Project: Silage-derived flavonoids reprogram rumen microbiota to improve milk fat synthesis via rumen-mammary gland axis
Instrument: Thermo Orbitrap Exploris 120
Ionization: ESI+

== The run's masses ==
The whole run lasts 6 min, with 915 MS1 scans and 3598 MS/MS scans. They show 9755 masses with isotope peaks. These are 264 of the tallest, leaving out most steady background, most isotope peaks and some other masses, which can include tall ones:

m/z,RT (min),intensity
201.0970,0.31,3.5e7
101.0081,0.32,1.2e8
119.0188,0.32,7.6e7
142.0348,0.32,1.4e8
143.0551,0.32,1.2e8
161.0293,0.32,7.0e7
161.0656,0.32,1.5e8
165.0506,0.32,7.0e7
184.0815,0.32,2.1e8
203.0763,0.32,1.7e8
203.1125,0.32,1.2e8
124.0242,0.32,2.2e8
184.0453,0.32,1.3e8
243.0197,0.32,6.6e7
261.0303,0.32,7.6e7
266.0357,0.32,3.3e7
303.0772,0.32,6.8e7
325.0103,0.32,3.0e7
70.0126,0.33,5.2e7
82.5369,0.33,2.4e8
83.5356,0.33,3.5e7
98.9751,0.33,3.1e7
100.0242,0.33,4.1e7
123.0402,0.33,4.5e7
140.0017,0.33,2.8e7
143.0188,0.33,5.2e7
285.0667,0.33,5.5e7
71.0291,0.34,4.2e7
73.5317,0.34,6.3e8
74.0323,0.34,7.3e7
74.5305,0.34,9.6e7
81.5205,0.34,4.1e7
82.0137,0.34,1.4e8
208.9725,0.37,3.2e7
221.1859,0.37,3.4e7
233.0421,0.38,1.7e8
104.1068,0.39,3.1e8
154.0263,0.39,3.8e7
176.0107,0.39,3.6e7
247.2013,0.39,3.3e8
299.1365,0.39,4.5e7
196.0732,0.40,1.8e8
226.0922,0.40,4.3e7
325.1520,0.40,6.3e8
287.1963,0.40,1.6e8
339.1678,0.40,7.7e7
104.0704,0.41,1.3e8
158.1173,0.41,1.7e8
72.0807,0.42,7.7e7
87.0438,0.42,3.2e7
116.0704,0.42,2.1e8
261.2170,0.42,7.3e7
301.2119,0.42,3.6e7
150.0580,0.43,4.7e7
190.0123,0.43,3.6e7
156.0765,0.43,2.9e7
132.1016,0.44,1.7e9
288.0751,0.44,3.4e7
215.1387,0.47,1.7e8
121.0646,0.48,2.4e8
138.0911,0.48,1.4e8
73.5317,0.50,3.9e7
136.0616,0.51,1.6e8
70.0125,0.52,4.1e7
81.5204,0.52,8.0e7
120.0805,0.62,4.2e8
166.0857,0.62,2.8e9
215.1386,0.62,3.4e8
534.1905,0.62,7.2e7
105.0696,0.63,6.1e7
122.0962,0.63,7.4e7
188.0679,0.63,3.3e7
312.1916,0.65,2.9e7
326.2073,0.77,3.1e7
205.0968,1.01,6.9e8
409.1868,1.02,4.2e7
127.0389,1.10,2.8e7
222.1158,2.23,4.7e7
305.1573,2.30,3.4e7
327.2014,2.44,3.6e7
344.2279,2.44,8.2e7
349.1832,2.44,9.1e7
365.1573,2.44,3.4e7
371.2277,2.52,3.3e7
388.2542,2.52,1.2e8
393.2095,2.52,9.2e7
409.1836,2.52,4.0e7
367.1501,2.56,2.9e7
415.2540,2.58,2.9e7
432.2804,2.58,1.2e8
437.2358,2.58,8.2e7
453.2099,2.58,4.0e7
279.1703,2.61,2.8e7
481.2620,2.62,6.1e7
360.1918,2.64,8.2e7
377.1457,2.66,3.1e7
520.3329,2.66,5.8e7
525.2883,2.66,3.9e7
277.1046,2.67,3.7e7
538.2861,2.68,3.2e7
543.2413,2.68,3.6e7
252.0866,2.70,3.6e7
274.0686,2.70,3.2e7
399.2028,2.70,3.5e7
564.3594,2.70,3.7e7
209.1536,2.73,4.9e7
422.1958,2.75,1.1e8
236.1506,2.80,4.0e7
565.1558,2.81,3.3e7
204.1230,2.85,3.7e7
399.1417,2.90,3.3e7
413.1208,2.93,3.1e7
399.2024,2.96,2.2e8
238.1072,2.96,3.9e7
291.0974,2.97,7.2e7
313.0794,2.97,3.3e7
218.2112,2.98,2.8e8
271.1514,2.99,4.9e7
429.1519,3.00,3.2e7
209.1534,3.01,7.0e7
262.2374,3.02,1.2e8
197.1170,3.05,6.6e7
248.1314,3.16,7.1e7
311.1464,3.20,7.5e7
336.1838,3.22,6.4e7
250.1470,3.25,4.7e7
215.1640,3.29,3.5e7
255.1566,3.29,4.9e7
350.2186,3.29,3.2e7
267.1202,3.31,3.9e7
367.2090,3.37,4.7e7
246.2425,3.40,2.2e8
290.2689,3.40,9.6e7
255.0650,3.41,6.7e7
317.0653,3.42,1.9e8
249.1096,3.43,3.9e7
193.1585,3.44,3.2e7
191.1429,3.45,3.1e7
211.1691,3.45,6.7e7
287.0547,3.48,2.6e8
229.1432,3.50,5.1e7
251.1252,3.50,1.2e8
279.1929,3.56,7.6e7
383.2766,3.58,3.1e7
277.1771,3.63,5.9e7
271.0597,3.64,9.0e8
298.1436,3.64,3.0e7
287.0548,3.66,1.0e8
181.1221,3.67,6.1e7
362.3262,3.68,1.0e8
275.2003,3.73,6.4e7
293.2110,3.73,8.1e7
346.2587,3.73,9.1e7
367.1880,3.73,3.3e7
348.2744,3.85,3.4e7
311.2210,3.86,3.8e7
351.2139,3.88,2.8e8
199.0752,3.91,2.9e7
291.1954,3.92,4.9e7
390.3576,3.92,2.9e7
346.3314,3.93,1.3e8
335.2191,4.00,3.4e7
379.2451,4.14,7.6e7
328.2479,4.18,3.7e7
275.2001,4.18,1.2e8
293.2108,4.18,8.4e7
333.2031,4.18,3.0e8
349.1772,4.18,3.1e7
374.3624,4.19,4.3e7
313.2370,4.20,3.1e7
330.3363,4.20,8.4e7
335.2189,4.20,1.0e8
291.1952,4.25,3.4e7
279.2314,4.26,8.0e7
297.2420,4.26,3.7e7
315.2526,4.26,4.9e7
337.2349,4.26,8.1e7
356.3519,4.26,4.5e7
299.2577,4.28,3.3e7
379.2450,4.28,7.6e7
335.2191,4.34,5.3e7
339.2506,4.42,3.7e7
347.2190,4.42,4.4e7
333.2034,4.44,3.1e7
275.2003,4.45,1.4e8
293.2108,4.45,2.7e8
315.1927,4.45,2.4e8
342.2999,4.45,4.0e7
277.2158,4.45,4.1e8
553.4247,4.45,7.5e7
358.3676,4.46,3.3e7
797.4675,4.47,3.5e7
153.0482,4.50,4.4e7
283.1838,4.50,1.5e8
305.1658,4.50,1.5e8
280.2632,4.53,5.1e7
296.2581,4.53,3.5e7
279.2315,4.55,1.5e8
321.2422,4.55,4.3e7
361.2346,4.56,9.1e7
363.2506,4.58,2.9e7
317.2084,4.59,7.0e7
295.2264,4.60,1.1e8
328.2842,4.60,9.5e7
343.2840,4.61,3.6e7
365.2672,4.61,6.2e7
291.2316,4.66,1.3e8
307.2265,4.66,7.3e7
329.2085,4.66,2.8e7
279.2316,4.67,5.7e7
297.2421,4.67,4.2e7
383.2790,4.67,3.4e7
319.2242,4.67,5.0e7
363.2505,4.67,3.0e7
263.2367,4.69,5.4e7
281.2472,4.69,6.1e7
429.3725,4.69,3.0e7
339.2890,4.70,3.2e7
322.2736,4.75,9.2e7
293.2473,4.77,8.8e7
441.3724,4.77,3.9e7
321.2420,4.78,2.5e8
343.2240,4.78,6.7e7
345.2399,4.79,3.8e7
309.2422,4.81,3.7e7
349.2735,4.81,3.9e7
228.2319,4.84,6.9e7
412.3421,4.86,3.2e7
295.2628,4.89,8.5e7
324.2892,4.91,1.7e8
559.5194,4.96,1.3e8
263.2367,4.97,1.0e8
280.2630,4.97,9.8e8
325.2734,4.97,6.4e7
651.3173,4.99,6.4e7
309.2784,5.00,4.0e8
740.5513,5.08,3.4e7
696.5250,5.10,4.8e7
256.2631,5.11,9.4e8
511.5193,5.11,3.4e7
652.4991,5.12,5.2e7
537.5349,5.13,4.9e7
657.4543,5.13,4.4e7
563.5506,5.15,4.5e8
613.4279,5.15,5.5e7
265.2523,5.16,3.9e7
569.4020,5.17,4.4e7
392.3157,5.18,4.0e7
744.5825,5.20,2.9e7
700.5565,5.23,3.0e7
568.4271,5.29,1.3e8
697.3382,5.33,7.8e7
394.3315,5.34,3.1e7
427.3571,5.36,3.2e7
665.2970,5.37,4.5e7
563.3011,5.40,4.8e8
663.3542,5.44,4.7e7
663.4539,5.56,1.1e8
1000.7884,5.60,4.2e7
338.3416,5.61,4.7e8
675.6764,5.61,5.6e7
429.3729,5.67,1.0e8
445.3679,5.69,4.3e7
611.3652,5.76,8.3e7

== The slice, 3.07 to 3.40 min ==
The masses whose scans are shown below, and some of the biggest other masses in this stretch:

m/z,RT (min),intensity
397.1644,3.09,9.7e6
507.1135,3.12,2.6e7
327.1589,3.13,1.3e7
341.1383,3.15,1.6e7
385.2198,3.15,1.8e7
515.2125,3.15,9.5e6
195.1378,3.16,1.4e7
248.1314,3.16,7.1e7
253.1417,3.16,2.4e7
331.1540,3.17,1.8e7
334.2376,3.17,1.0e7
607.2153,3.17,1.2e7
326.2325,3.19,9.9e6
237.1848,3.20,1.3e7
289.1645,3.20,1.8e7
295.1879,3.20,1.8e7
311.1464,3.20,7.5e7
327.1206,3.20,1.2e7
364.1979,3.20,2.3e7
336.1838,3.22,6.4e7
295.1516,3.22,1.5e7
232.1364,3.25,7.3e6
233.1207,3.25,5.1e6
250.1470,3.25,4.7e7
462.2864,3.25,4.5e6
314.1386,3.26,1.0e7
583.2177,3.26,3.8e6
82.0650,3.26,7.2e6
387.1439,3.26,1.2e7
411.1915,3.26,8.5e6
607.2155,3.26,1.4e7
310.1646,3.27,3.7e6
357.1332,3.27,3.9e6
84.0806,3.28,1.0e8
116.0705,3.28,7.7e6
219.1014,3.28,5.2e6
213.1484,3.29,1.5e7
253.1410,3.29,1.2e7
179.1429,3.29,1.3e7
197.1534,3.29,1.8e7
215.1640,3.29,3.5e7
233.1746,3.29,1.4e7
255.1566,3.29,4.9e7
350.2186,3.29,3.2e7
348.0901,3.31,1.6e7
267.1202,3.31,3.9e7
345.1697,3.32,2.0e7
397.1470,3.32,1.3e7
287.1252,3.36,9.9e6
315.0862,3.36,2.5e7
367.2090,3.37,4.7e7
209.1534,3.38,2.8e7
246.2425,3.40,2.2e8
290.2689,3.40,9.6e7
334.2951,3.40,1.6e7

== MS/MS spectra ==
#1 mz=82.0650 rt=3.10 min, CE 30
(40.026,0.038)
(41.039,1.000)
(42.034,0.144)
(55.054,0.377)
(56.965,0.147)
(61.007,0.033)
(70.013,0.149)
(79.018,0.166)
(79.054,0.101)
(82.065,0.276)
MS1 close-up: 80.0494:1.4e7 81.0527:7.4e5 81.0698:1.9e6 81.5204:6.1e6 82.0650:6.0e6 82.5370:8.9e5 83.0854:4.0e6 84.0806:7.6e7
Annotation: Ion formula C5H8N+; adduct and structure open.
Assigned peaks:
41.039: C3H5+ loss of C2H3N
42.034: C2H4N+ loss of C3H4
55.054: C4H7+ loss of HCN
82.065: C5H8N+ precursor

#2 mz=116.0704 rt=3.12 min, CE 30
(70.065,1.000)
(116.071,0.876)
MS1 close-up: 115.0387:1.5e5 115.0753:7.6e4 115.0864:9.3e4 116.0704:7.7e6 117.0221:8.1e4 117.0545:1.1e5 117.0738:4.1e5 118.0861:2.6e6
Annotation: Proline, O=C(O)C1CCCN1; C5H9NO2, [M+H]+. No standard was run. Class: Carboxylic acids and derivatives.
Possible structures for C5H9NO2 [M+H]+ (probability):
Proline, O=C(O)C1CCCN1, p=0.92
other, p=0.08
Assigned peaks:
70.065: C4H8N+ pyrrolinium (proline/pyrrolidine immonium)
116.071: C5H10NO2+ precursor

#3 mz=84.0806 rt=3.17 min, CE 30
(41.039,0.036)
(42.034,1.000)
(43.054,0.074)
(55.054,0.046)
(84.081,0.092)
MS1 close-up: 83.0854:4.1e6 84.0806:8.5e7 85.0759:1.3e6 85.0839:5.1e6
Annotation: Ion formula C5H10N+; adduct and structure open. Class: Organonitrogen compounds. Possibly formed in the source.
Assigned peaks:
42.034: C2H4N+ loss of C3H6
43.054: C3H7+ loss of C2H3N
55.054: C4H7+ loss of CH3N
84.081: C5H10N+ precursor

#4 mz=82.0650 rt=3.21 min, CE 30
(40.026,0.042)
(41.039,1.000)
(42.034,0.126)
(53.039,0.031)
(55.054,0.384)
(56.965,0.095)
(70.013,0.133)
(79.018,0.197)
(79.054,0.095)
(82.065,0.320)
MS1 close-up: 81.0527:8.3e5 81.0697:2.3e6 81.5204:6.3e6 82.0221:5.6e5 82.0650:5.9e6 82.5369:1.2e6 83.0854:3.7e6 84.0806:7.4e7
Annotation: Ion formula C5H8N+; adduct and structure open.
Assigned peaks:
41.039: C3H5+ loss of C2H3N
42.034: C2H4N+ loss of C3H4
55.054: C4H7+ loss of HCN
82.065: C5H8N+ precursor

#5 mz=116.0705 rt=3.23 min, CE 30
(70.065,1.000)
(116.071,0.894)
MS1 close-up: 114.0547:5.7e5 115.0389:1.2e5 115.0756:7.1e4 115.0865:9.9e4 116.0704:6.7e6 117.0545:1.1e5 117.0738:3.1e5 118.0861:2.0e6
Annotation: Proline, O=C(O)C1CCCN1; C5H9NO2, [M+H]+. No standard was run. Class: Carboxylic acids and derivatives.
Possible structures for C5H9NO2 [M+H]+ (probability):
Proline, O=C(O)C1CCCN1, p=0.92
other, p=0.08
Assigned peaks:
70.065: C4H8N+ pyrrolinium (proline/pyrrolidine immonium)
116.071: C5H10NO2+ precursor

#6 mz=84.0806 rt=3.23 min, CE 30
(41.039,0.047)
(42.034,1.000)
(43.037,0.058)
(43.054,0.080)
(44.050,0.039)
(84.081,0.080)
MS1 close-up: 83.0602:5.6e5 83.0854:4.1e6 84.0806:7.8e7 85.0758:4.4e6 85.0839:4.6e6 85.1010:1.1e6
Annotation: Ion formula C5H10N+; adduct and structure open. Class: Organonitrogen compounds.
Assigned peaks:
41.039: C3H5+ loss of C2H5N
42.034: C2H4N+ loss of C3H6
43.054: C3H7+ loss of C2H3N
84.081: C5H10N+ precursor

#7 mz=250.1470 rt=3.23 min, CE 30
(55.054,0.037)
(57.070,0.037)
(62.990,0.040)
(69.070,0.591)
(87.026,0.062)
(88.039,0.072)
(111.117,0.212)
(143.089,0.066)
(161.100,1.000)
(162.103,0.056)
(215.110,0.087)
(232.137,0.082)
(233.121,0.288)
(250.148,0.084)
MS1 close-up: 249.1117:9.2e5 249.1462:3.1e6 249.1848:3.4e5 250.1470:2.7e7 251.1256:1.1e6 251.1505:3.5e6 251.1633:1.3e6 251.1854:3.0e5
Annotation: Ion formula C11H24NO3S+; adduct and structure open. Class: Carboxylic acids and derivatives.
Assigned peaks:
69.070: C5H9+ loss of C6H15NO3S
87.026: C4H7S+ loss of C7H17NO3
88.039: C3H6NO2+ loss of C8H18OS
111.117: C8H15+ loss of C3H9NO3S
143.089: C8H15S+ loss of C3H9NO3
161.100: C8H17OS+ loss of C3H7NO2
215.110: C11H19O2S+ loss of H2O + NH3
232.137: C11H22NO2S+ loss of H2O
233.121: C11H21O3S+ loss of NH3
250.148: C11H24NO3S+ precursor

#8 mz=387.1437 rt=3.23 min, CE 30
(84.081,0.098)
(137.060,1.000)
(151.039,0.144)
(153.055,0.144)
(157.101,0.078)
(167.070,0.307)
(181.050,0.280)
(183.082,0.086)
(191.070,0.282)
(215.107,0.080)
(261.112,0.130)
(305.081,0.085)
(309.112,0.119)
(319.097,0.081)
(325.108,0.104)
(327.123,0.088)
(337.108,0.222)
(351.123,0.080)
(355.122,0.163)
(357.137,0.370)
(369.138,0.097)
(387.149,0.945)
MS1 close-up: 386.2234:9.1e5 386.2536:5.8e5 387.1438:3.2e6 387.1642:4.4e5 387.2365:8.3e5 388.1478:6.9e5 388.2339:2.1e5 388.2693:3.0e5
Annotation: By mass alone: 157.101 C12H13+, 153.055 C8H9O3+, 84.081 C5H10N+.

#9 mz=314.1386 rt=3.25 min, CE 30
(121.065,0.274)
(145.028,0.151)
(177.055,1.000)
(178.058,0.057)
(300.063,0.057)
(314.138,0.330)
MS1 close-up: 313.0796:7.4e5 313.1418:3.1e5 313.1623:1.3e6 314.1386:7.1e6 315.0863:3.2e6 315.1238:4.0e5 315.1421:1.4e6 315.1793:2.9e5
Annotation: Neutral formula C18H19NO4 ([M+H]+); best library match feruloyltyramine, SMILES COc1cc(C=CC(O)=NCCc2ccc(O)cc2)ccc1O. Compound class: Benzenoids > Phenols.
Assigned peaks:
121.065: C8H9O+ from *CCc1ccc(O)cc1
145.028: C9H5O2+ loss of C9H15NO2
177.055: C10H9O3+ loss of C8H11NO
314.138: C18H20NO4+ precursor

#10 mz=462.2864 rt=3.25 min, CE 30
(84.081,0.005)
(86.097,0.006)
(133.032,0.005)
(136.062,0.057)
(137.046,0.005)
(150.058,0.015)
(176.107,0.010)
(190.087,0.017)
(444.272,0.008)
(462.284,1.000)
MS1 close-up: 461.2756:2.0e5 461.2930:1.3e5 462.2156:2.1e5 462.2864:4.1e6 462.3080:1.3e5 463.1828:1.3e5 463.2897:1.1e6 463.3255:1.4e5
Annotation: By mass alone: 137.046 C5H5N4O+, 136.062 C5H6N5+, 86.097 C5H12N+, 84.081 C5H10N+. Commonly read as 136.062 (protonated adenine), though other structures fit.

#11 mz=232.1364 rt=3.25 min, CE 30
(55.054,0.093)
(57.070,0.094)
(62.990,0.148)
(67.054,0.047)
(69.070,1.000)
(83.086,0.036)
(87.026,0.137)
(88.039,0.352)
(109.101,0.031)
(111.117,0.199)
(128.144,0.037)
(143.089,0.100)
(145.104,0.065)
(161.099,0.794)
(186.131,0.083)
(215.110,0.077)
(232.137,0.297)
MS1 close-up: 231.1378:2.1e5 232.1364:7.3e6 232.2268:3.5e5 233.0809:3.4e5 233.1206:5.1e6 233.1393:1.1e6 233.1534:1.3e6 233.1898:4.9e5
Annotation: Appears at about the same time as scan 7, and the two masses fit one molecule, C11H23NO3S, as [M+H]+ there and [M+H-H2O]+ here. That would make the ion C11H22NO2S+.
Possible structures (probability):
CCCCCCC(O)CSCC(N)C(=O)O as [M+H-H2O]+ (in silico), p=0.07
2-heptyl-1,3-thiazolidine-4-carboxylic acid, CCCCCCCC1NC(C(=O)O)CS1 as [M+H]+, p=0.06
other, p=0.87
Assigned peaks:
55.054: C4H7+ loss of C7H15NO2S
57.070: C4H9+ loss of C7H13NO2S
62.990: CH3OS+ loss of C10H19NO
67.054: C5H7+ loss of C6H15NO2S
69.070: C5H9+ loss of C6H13NO2S
87.026: C4H7S+ loss of C7H15NO2
88.039: C3H6NO2+ loss of C8H16S
111.117: C8H15+ loss of C3H7NO2S
143.089: C8H15S+ loss of C3H7NO2
145.104: C8H17S+ loss of C3H5NO2
161.099: C8H17OS+ loss of C3H5NO
186.131: C10H20NS+ loss of CH2O2
215.110: C11H19O2S+ loss of NH3
232.137: C11H22NO2S+ precursor

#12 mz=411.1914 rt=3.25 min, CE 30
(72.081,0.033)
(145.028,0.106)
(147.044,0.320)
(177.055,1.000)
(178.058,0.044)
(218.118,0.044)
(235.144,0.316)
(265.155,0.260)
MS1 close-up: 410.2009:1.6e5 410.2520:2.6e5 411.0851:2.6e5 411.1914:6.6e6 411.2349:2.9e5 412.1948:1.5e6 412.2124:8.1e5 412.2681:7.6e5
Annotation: [M+H]+ of C23H26N2O5, probably COc1cc(C=CC(=O)NCCCCNC(=O)C=Cc2ccc(O)cc2)ccc1O. Class: Cinnamic acids and derivatives.
Possible structures for C23H26N2O5 [M+H]+ (probability):
COc1cc(C=CC(=O)NCCCCNC(=O)C=Cc2ccc(O)cc2)ccc1O, p=0.71
Coumaroyl feruloylputrescine, COc1cc(C=CC(=O)N(CCCCN)C(=O)C=Cc2ccc(O)cc2)ccc1O, p=0.04
other, p=0.25
Assigned peaks:
145.028: C9H5O2+
147.044: C9H7O2+ coumaroyl acylium
177.055: C10H9O3+ feruloyl acylium
218.118: C13H16NO2+ from *CCCCNC(=O)C=Cc1ccc(O)cc1
235.144: C13H19N2O2+ from *NCCCCNC(=O)C=Cc1ccc(O)cc1
265.155: C14H21N2O3+ loss of C9H6O2

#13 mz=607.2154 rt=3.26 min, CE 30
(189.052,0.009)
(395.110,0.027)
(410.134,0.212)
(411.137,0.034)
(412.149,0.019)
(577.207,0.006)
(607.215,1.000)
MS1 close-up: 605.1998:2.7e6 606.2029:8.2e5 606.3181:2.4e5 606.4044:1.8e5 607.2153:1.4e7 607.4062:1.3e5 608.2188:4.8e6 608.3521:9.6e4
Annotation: C31H36NaO11+; most likely C31H36O11 as [M+Na]+. No structure assigned. Class: Furanoid lignans.
Possible structures for C31H36O11 [M+Na]+ (probability):
buddlenol B, COc1cc(C(O)C(CO)Oc2c(OC)cc(C3Oc4c(OC)cc(C=CCO)cc4C3CO)cc2OC)ccc1O, p=0.25
Hedyotol C, COc1cc(C(O)C(CO)Oc2c(OC)cc(C3OCC4C(c5ccc(O)c(OC)c5)OCC34)cc2OC)ccc1O, p=0.23
other, p=0.52
Assigned peaks:
189.052: C9H10NaO3+
395.110: C20H20NaO7+
410.134: C21H23NaO7+•
607.215: C31H36NaO11+ precursor

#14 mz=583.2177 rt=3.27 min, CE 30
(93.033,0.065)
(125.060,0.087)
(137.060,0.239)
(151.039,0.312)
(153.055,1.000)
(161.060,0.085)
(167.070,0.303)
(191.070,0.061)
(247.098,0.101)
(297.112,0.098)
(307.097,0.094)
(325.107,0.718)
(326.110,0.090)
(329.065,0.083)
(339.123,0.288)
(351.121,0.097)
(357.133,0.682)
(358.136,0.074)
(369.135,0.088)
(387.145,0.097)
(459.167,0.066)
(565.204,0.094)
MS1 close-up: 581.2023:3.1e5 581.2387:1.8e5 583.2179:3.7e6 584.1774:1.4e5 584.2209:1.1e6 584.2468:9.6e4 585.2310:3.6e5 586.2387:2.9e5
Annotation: Best ion formula, uncertain: C31H35O11+.
Assigned peaks:
93.033: C6H5O+
125.060: C7H9O2+
137.060: C8H9O2+
151.039: C8H7O3+
153.055: C8H9O3+
161.060: C10H9O2+
167.070: C9H11O3+
191.070: C11H11O3+
247.098: C14H15O4+
297.112: C18H17O4+
307.097: C19H15O4+
325.107: C19H17O5+
329.065: C17H13O7+
339.123: C20H19O5+
351.121: C21H19O5+
357.133: C20H21O6+
369.135: C21H21O6+
387.145: C21H23O7+ loss of C10H12O4
459.167: C24H27O9+ loss of C7H8O2

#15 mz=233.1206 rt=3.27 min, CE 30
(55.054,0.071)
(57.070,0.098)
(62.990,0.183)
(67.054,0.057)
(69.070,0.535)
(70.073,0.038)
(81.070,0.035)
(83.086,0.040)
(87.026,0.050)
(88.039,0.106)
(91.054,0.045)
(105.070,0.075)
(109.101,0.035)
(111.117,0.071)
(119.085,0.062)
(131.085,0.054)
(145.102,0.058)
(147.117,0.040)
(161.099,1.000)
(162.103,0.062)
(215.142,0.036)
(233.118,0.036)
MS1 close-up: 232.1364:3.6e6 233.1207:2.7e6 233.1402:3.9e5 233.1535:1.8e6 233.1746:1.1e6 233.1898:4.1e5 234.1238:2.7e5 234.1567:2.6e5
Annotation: Comes out with scan 7, and the two masses fit one molecule, C11H23NO3S, as [M+H]+ there and [M+H-NH3]+ here. That would make the ion C11H21O3S+.
Assigned peaks:
55.054: C4H7+ loss of C7H14O3S
57.070: C4H9+ loss of C7H12O3S
62.990: CH3OS+ loss of C10H18O2
67.054: C5H7+ loss of C6H14O3S
69.070: C5H9+ loss of C6H12O3S
83.086: C6H11+ loss of C5H10O3S
87.026: C4H7S+ loss of C7H14O3
91.054: C7H7+
105.070: C8H9+
111.117: C8H15+ loss of C3H6O3S
119.085: C9H11+
131.085: C10H11+
145.102: C11H13+
161.099: C8H17OS+ loss of C3H4O2

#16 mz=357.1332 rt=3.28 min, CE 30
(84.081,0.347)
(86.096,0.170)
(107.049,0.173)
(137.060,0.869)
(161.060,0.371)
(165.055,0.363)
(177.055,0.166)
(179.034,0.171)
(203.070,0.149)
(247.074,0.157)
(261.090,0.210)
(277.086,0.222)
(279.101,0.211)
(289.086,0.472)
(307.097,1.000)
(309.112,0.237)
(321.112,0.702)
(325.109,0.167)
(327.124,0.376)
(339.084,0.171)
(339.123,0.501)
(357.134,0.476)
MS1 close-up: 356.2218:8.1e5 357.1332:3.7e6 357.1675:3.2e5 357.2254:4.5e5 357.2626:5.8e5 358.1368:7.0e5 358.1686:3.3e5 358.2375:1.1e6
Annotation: Appears at about the same time as scan 14, which has this ion among its fragments, so it may be a piece broken off in the ion source. From this scan alone: Precursor loses H2O to 339.123, CH2O to 327.124, 2 H2O to 321.112. By mass alone: 107.049 C7H7O+, 86.096 C5H12N+, 84.081 C5H10N+. Commonly read as 86.096 (leucine or isoleucine immonium), 84.081 (lysine or pipecolate immonium), though other structures fit.

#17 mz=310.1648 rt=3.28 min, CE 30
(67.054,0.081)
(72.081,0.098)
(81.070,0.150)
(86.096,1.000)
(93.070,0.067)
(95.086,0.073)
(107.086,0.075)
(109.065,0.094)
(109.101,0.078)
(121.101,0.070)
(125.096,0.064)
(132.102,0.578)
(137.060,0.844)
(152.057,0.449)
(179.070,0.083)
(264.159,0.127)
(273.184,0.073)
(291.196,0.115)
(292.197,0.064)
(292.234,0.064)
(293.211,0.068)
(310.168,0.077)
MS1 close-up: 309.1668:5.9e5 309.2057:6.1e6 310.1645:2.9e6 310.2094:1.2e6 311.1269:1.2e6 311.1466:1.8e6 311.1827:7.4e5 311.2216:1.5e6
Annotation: Ion formula C16H24NO5+; adduct and structure open. Class: Carboxylic acids and derivatives.
Assigned peaks:
67.054: C5H7+
72.081: C4H10N+
81.070: C6H9+
86.096: C5H12N+
93.070: C7H9+
95.086: C7H11+
107.086: C8H11+
109.065: C7H9O+
109.101: C8H13+
121.101: C9H13+ loss of C7H11NO5
125.096: C8H13O+ loss of C8H11NO4
132.102: C6H14NO2+ loss of C10H10O3
137.060: C8H9O2+ loss of C8H15NO3
179.070: C10H11O3+ loss of C6H13NO2
264.159: C15H22NO3+ loss of CH2O2
310.168: C16H24NO5+ precursor

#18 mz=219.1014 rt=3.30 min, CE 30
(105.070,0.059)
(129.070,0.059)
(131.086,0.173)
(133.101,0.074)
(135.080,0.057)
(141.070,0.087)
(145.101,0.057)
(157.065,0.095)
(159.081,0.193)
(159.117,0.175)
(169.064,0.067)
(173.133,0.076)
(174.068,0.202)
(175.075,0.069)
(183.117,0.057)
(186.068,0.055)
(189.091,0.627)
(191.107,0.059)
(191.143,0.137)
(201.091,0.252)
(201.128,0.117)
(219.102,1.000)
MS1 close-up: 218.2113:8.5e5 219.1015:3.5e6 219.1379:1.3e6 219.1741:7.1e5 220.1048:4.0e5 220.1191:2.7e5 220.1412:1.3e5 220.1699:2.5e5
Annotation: Ion formula C13H15O3+; adduct and structure open.
Assigned peaks:
105.070: C8H9+ loss of C5H6O3
129.070: C10H9+ loss of C3H6O3
131.086: C10H11+ loss of C3H4O3
133.101: C10H13+ loss of C3H2O3
135.080: C9H11O+ loss of C4H4O2
141.070: C11H9+ loss of C2H6O3
145.101: C11H13+ loss of C2H2O3
157.065: C11H9O+ loss of C2H6O2
159.081: C11H11O+ loss of C2H4O2
169.064: C12H9O+
174.068: C11H10O2+•
175.075: C11H11O2+ loss of C2H4O
189.091: C12H13O2+ loss of CH2O
191.107: C12H15O2+ loss of CO
201.091: C13H13O2+ loss of H2O
219.102: C13H15O3+ precursor

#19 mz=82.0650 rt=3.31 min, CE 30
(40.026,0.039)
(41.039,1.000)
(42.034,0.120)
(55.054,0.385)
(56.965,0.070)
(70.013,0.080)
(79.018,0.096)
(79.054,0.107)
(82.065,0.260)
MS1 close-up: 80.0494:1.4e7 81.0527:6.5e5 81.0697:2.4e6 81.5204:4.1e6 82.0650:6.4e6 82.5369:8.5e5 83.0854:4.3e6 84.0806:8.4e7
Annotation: Ion formula C5H8N+; adduct and structure open.
Assigned peaks:
41.039: C3H5+ loss of C2H3N
42.034: C2H4N+ loss of C3H4
55.054: C4H7+ loss of HCN
82.065: C5H8N+ precursor

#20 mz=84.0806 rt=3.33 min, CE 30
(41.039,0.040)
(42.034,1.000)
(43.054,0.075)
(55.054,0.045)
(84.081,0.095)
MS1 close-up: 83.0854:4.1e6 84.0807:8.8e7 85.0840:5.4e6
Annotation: Ion formula C5H10N+; adduct and structure open. Class: Organonitrogen compounds.
Assigned peaks:
41.039: C3H5+ loss of C2H5N
42.034: C2H4N+ loss of C3H6
43.054: C3H7+ loss of C2H3N
55.054: C4H7+ loss of CH3N
84.081: C5H10N+ precursor

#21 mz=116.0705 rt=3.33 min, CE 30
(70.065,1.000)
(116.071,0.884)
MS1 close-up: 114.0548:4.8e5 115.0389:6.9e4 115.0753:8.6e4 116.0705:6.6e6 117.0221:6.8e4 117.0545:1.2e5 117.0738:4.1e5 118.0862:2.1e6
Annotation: Proline, O=C(O)C1CCCN1; C5H9NO2, [M+H]+. No standard was run. Class: Carboxylic acids and derivatives.
Possible structures for C5H9NO2 [M+H]+ (probability):
Proline, O=C(O)C1CCCN1, p=0.92
other, p=0.08
Assigned peaks:
70.065: C4H8N+ pyrrolinium (proline/pyrrolidine immonium)
116.071: C5H10NO2+ precursor

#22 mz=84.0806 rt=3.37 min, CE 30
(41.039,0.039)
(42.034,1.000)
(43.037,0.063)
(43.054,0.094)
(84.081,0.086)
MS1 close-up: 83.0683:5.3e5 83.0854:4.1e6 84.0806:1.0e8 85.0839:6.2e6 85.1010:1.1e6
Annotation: Ion formula C5H10N+; adduct and structure open. Class: Organonitrogen compounds.
Assigned peaks:
42.034: C2H4N+ loss of C3H6
43.054: C3H7+ loss of C2H3N
84.081: C5H10N+ precursor

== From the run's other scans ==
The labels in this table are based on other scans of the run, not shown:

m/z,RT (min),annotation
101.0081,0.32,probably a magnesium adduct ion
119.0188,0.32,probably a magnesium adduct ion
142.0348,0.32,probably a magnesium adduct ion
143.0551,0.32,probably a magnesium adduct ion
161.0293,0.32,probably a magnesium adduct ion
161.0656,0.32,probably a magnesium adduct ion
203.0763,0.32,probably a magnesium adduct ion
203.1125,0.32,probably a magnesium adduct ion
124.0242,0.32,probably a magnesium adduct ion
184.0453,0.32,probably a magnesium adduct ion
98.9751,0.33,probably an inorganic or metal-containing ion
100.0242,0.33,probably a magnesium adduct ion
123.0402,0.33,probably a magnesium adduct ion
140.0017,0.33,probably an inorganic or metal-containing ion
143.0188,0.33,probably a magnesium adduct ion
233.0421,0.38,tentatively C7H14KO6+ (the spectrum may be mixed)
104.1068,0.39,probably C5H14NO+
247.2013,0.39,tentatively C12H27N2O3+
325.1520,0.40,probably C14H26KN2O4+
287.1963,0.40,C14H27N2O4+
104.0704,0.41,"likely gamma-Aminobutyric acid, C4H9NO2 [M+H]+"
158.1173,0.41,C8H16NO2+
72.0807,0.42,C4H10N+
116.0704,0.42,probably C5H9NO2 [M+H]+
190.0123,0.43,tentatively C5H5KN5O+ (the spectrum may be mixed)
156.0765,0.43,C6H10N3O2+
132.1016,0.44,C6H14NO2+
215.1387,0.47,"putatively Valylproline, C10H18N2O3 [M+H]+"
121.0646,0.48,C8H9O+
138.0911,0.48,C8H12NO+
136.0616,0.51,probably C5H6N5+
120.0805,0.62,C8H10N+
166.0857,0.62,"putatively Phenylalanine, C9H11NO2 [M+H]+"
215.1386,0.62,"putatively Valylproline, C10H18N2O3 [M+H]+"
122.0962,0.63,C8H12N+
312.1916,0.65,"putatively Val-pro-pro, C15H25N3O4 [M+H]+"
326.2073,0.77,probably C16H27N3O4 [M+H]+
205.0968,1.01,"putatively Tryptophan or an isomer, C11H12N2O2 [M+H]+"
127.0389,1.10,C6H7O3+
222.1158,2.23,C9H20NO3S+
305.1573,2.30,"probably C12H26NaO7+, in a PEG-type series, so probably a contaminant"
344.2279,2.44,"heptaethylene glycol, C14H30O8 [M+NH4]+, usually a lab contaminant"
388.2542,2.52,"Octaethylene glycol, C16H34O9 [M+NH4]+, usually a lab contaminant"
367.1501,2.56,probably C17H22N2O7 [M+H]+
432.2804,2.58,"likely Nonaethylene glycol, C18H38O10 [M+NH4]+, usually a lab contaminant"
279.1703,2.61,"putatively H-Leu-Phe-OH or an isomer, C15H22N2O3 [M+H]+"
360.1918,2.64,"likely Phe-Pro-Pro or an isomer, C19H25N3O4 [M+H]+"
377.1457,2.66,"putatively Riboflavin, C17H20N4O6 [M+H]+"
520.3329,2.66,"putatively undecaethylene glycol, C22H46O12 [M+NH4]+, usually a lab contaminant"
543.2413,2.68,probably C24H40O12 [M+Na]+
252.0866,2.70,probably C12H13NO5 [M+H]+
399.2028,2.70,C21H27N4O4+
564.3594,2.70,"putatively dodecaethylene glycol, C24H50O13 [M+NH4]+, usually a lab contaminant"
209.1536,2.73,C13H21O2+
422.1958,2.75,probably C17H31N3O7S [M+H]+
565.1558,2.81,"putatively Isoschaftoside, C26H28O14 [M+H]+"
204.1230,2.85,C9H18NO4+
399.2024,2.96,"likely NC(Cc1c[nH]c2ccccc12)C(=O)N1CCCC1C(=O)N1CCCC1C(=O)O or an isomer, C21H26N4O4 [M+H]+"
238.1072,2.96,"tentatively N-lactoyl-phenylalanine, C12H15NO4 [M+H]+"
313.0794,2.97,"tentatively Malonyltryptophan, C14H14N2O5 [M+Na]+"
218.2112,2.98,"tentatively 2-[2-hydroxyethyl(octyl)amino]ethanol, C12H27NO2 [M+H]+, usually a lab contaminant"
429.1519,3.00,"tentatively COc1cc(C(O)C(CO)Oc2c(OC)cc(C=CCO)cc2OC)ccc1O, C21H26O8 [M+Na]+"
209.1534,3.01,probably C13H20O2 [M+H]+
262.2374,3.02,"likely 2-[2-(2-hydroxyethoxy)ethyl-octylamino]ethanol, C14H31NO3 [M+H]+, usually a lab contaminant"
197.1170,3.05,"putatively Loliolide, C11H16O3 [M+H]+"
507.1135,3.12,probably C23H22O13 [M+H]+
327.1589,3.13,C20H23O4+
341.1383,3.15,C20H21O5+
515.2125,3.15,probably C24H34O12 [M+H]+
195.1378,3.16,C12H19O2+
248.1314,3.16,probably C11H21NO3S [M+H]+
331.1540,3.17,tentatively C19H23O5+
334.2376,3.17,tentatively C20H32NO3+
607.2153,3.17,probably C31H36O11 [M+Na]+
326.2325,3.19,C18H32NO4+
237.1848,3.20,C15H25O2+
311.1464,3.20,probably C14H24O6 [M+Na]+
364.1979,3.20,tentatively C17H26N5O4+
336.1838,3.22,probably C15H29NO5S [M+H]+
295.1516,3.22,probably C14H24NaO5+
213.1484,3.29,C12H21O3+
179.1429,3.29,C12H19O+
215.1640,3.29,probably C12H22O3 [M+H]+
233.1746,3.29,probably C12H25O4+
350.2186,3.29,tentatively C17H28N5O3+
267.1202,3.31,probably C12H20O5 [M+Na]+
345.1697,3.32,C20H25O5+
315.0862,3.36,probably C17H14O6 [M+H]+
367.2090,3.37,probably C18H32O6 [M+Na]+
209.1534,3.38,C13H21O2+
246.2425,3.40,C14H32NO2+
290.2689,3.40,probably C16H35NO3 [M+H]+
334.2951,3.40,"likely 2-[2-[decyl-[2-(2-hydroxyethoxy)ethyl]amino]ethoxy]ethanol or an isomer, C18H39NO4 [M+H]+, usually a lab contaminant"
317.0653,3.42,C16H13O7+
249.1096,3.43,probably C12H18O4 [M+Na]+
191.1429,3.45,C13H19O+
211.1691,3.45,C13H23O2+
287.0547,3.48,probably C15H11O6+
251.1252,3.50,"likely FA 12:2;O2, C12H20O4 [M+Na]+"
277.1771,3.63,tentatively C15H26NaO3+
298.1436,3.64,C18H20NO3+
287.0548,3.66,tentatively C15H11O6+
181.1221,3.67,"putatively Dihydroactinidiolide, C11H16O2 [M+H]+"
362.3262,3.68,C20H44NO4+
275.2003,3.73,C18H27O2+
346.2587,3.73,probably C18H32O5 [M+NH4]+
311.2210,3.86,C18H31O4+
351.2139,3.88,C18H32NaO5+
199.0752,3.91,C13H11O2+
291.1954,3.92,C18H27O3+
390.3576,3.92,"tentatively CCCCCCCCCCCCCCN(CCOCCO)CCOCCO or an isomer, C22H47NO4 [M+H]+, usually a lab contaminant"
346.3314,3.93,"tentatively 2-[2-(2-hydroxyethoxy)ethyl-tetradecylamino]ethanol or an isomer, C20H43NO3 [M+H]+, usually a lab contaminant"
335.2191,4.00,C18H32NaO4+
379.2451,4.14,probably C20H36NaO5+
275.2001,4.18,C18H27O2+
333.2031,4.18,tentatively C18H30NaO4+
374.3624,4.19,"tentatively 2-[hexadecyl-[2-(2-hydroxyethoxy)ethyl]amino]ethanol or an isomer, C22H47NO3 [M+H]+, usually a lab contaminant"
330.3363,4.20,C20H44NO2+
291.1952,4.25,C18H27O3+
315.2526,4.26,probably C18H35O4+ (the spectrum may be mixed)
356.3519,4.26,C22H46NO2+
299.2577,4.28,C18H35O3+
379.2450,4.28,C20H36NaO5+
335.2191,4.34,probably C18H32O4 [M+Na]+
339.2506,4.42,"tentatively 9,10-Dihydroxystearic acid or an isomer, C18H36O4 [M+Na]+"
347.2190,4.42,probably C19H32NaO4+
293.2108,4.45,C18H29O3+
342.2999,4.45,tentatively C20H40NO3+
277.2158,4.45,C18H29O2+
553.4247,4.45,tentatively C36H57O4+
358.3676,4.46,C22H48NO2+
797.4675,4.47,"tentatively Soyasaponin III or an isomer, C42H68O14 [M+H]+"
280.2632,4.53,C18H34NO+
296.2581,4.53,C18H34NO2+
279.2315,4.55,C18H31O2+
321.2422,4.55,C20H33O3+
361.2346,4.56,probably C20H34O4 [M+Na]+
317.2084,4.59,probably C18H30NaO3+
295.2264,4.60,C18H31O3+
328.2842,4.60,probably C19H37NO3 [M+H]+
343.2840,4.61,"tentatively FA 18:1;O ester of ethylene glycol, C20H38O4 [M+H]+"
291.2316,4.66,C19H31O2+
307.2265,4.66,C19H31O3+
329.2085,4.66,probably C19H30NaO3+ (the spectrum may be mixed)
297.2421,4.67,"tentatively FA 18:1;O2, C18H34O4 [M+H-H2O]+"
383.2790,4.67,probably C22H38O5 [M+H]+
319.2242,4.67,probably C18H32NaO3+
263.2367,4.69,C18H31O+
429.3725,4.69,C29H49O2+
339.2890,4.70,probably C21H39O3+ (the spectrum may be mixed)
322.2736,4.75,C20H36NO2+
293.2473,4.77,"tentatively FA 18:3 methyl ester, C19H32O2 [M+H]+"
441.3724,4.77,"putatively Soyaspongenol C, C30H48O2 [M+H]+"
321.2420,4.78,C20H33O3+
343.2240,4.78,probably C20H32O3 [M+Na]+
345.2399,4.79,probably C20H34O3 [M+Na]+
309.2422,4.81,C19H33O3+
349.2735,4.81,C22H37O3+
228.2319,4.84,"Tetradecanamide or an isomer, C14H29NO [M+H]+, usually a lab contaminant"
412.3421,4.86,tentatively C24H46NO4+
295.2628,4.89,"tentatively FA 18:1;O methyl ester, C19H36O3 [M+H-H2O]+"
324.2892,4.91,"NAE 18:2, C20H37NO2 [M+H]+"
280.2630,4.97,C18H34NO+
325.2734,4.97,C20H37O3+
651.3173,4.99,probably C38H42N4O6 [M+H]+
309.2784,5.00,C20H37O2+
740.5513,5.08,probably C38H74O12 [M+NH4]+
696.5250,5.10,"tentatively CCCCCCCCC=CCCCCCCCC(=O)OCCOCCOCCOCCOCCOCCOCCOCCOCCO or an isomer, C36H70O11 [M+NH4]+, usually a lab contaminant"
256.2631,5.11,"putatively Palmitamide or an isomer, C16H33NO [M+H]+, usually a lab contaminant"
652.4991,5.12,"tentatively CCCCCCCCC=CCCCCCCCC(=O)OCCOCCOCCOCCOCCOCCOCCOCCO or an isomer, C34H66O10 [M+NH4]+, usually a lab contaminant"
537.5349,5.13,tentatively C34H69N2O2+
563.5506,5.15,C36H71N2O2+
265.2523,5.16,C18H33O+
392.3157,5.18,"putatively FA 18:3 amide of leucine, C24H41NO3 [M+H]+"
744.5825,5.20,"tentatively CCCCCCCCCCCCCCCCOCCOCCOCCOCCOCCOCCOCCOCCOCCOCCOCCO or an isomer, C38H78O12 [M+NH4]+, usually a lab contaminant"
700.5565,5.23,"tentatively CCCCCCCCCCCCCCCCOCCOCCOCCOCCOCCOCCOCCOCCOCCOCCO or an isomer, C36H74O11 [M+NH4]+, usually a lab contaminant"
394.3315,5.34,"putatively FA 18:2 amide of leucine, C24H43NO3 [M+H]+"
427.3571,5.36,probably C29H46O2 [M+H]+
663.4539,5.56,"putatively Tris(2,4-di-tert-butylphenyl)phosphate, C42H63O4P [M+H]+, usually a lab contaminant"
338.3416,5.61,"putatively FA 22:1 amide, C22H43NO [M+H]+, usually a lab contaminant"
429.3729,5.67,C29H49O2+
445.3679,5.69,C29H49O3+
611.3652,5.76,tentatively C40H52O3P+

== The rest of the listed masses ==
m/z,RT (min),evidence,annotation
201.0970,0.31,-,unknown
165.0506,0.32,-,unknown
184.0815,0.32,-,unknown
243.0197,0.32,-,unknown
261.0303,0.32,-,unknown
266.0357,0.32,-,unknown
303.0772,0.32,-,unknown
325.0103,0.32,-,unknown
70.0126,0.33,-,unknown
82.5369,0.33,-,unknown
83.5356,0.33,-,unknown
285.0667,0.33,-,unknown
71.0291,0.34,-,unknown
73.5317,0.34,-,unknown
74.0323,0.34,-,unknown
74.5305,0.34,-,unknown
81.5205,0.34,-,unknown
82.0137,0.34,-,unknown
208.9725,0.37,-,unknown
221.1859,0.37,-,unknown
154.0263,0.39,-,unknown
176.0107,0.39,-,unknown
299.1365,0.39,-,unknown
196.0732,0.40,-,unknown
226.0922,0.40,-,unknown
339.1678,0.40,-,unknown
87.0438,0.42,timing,probably [M+H-NH3]+ of the molecule that gives 104.0704 (likely gamma-Aminobutyric acid)
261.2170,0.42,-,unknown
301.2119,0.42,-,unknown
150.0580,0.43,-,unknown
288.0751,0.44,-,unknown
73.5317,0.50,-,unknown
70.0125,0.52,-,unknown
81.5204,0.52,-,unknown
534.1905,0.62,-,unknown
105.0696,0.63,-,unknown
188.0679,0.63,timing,probably [M+Na]+ of the molecule that gives 166.0857 (putatively Phenylalanine)
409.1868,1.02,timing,probably [2M+H]+ of the molecule that gives 205.0968 (putatively Tryptophan or an isomer)
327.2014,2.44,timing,"probably [M+H]+ of the molecule that gives 344.2279 (heptaethylene glycol), usually a lab contaminant"
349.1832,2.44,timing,"probably [M+Na]+ of the molecule that gives 344.2279 (heptaethylene glycol), usually a lab contaminant"
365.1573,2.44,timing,"probably [M+K]+ of the molecule that gives 344.2279 (heptaethylene glycol), usually a lab contaminant"
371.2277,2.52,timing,"probably [M+H]+ of the molecule that gives 388.2542 (Octaethylene glycol), usually a lab contaminant"
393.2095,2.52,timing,"probably [M+Na]+ of the molecule that gives 388.2542 (Octaethylene glycol), usually a lab contaminant"
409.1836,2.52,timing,"probably [M+K]+ of the molecule that gives 388.2542 (Octaethylene glycol), usually a lab contaminant"
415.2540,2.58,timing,"probably [M+H]+ of the molecule that gives 432.2804 (likely Nonaethylene glycol), usually a lab contaminant"
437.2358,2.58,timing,"probably [M+Na]+ of the molecule that gives 432.2804 (likely Nonaethylene glycol), usually a lab contaminant"
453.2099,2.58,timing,"probably [M+K]+ of the molecule that gives 432.2804 (likely Nonaethylene glycol), usually a lab contaminant"
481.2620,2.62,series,"likely an ethoxylated polymer, in a series 44.026 Da apart in neutral mass"
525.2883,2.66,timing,"probably [M+Na]+ of the molecule that gives 520.3329 (putatively undecaethylene glycol), usually a lab contaminant"
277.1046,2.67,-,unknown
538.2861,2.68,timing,probably [M+NH4]+ of the molecule that gives 543.2413 (C24H40O12)
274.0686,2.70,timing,probably [M+Na]+ of the molecule that gives 252.0866 (C12H13NO5)
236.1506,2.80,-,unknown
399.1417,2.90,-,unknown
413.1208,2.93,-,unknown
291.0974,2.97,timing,probably [M+H]+ of the molecule that gives 313.0794 (tentatively Malonyltryptophan)
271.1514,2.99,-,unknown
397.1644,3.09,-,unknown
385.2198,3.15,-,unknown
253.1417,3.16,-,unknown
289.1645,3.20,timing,probably [M+H]+ of the molecule that gives 311.1464 (C14H24O6)
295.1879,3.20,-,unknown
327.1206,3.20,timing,probably [M+K]+ of the molecule that gives 311.1464 (C14H24O6)
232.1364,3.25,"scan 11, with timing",probably [M+H-H2O]+ of the molecule that gives 250.1470 (C11H23NO3S)
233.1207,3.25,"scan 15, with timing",probably [M+H-NH3]+ of the molecule that gives 250.1470 (C11H23NO3S)
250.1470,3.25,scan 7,"C11H24NO3S+, which with 232.1364 and 233.1207 fits [M+H]+ of C11H23NO3S"
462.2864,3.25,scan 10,unknown
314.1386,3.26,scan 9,"putatively feruloyltyramine, C18H19NO4 [M+H]+"
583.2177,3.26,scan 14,tentatively C31H35O11+
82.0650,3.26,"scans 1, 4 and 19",C5H8N+
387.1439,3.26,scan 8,unknown
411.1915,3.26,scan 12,"likely COc1cc(C=CC(=O)NCCCCNC(=O)C=Cc2ccc(O)cc2)ccc1O, C23H26N2O5 [M+H]+"
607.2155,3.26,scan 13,probably C31H36O11 [M+Na]+
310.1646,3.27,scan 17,C16H24NO5+
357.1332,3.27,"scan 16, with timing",probably an in-source fragment of the molecule that gives 583.2177 (tentatively C31H35O11+)
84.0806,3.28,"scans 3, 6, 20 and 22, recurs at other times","C5H10N+ (perhaps background, or a peak's tail)"
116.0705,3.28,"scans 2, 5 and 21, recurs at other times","Proline, C5H9NO2 [M+H]+ (perhaps background, or a peak's tail)"
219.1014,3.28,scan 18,C13H15O3+
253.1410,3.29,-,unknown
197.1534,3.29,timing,probably [M+H-2H2O]+ of the molecule that gives 233.1746 (C12H24O4)
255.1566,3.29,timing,probably [M+Na]+ of the molecule that gives 233.1746 (C12H24O4)
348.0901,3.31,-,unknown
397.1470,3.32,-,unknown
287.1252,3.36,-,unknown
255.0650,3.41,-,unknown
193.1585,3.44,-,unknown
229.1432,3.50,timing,probably [M+H]+ of the molecule that gives 251.1252 (likely FA 12:2;O2)
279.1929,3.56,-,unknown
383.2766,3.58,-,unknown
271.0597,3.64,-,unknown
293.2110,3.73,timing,probably [M+H-2H2O]+ of the molecule that gives 346.2587 (C18H32O5)
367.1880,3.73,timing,probably [M+K]+ of the molecule that gives 346.2587 (C18H32O5)
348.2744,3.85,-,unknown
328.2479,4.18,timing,probably [M+NH4]+ of the molecule that gives 333.2031 (tentatively C18H30O4)
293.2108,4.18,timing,probably [M+H-H2O]+ of the molecule that gives 333.2031 (tentatively C18H30O4)
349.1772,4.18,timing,probably [M+K]+ of the molecule that gives 333.2031 (tentatively C18H30O4)
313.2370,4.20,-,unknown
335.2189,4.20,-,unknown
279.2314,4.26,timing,probably [M+H-2H2O]+ of the molecule that gives 315.2526 (C18H34O4)
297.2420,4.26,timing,probably [M+H-H2O]+ of the molecule that gives 315.2526 (C18H34O4)
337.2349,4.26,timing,probably [M+Na]+ of the molecule that gives 315.2526 (C18H34O4)
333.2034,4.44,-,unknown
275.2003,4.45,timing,probably [M+H-H2O]+ of the molecule that gives 293.2108 (C18H28O3)
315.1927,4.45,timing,probably [M+Na]+ of the molecule that gives 293.2108 (C18H28O3)
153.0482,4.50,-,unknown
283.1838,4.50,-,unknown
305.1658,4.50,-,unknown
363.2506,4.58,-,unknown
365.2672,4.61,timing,probably [M+Na]+ of the molecule that gives 343.2840 (tentatively FA 18:1;O ester of ethylene glycol)
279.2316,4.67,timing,probably [M+H-2H2O]+ of the molecule that gives 297.2421 (tentatively FA 18:1;O2)
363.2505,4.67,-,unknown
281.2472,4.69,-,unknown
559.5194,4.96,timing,probably [2M+H]+ of the molecule that gives 280.2630 (C18H33NO)
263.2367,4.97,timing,probably [M+H-NH3]+ of the molecule that gives 280.2630 (C18H33NO)
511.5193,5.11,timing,"probably [2M+H]+ of the molecule that gives 256.2631 (putatively Palmitamide or an isomer), usually a lab contaminant"
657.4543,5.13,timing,"probably [M+Na]+ of the molecule that gives 652.4991 (C34H66O10), usually a lab contaminant"
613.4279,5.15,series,"likely an ethoxylated polymer, in a series 44.026 Da apart in neutral mass"
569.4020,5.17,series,"likely an ethoxylated polymer, in a series 44.026 Da apart in neutral mass"
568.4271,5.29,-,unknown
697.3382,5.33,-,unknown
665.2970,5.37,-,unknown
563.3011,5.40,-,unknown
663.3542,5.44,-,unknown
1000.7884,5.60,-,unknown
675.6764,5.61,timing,"probably [2M+H]+ of the molecule that gives 338.3416 (putatively FA 22:1 amide), usually a lab contaminant"

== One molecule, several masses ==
- At 0.41 min, 2 masses probably come from one molecule, likely gamma-Aminobutyric acid (C4H9NO2): 104.0704 [M+H]+ and 87.0438 [M+H-NH3]+.
- At 0.62 min, 2 masses probably come from one molecule, putatively Phenylalanine (C9H11NO2): 166.0857 [M+H]+ and 188.0679 [M+Na]+.
- At 1.01 min, 2 masses probably come from one molecule, putatively Tryptophan or an isomer (C11H12N2O2): 205.0968 [M+H]+ and 409.1868 [2M+H]+.
- At 2.44 min, 4 masses probably come from one molecule, heptaethylene glycol (C14H30O8), usually a lab contaminant: 344.2279 [M+NH4]+, 327.2014 [M+H]+, 349.1832 [M+Na]+ and 365.1573 [M+K]+.
- At 2.52 min, 4 masses probably come from one molecule, Octaethylene glycol (C16H34O9), usually a lab contaminant: 388.2542 [M+NH4]+, 371.2277 [M+H]+, 393.2095 [M+Na]+ and 409.1836 [M+K]+.
- At 2.58 min, 4 masses probably come from one molecule, likely Nonaethylene glycol (C18H38O10), usually a lab contaminant: 432.2804 [M+NH4]+, 415.2540 [M+H]+, 437.2358 [M+Na]+ and 453.2099 [M+K]+.
- At 2.66 min, 2 masses probably come from one molecule, putatively undecaethylene glycol (C22H46O12), usually a lab contaminant: 520.3329 [M+NH4]+ and 525.2883 [M+Na]+.
- At 2.68 min, 2 masses probably come from one molecule, C24H40O12: 543.2413 [M+Na]+ and 538.2861 [M+NH4]+.
- At 2.70 min, 2 masses probably come from one molecule, C12H13NO5: 252.0866 [M+H]+ and 274.0686 [M+Na]+.
- At 2.97 min, 2 masses probably come from one molecule, tentatively Malonyltryptophan (C14H14N2O5): 313.0794 [M+Na]+ and 291.0974 [M+H]+.
- At 3.20 min, 3 masses probably come from one molecule, C14H24O6: 311.1464 [M+Na]+, 289.1645 [M+H]+ and 327.1206 [M+K]+.
- At 3.25 min, 3 masses probably come from one molecule, C11H23NO3S: 250.1470 [M+H]+, 232.1364 [M+H-H2O]+ and 233.1207 [M+H-NH3]+.
- At 3.29 min, 3 masses probably come from one molecule, C12H24O4: 233.1746 [M+H]+, 255.1566 [M+Na]+ and 197.1534 [M+H-2H2O]+.
- At 3.50 min, 2 masses probably come from one molecule, likely FA 12:2;O2 (C12H20O4): 251.1252 [M+Na]+ and 229.1432 [M+H]+.
- At 3.73 min, 3 masses probably come from one molecule, C18H32O5: 346.2587 [M+NH4]+, 367.1880 [M+K]+ and 293.2110 [M+H-2H2O]+.
- At 4.18 min, 4 masses probably come from one molecule, C18H30O4: 333.2031 [M+Na]+, 328.2479 [M+NH4]+, 349.1772 [M+K]+ and 293.2108 [M+H-H2O]+.
- At 4.26 min, 4 masses probably come from one molecule, C18H34O4: 315.2526 [M+H]+, 337.2349 [M+Na]+, 297.2420 [M+H-H2O]+ and 279.2314 [M+H-2H2O]+.
- At 4.45 min, 3 masses probably come from one molecule, C18H28O3: 293.2108 [M+H]+, 315.1927 [M+Na]+ and 275.2003 [M+H-H2O]+.
- At 4.61 min, 2 masses probably come from one molecule, tentatively FA 18:1;O ester of ethylene glycol (C20H38O4): 343.2840 [M+H]+ and 365.2672 [M+Na]+.
- At 4.67 min, 2 masses probably come from one molecule, tentatively FA 18:1;O2 (C18H34O4): 297.2421 [M+H-H2O]+ and 279.2316 [M+H-2H2O]+.
- At 4.97 min, 3 masses probably come from one molecule, C18H33NO: 280.2630 [M+H]+, 559.5194 [2M+H]+ and 263.2367 [M+H-NH3]+.
- At 5.11 min, 2 masses probably come from one molecule, putatively Palmitamide or an isomer (C16H33NO), usually a lab contaminant: 256.2631 [M+H]+ and 511.5193 [2M+H]+.
- At 5.12 min, 2 masses probably come from one molecule, tentatively CCCCCCCCC=CCCCCCCCC(=O)OCCOCCOCCOCCOCCOCCOCCOCCO or an isomer (C34H66O10), usually a lab contaminant: 652.4991 [M+NH4]+ and 657.4543 [M+Na]+.
- At 5.61 min, 2 masses probably come from one molecule, putatively FA 22:1 amide (C22H43NO), usually a lab contaminant: 338.3416 [M+H]+ and 675.6764 [2M+H]+.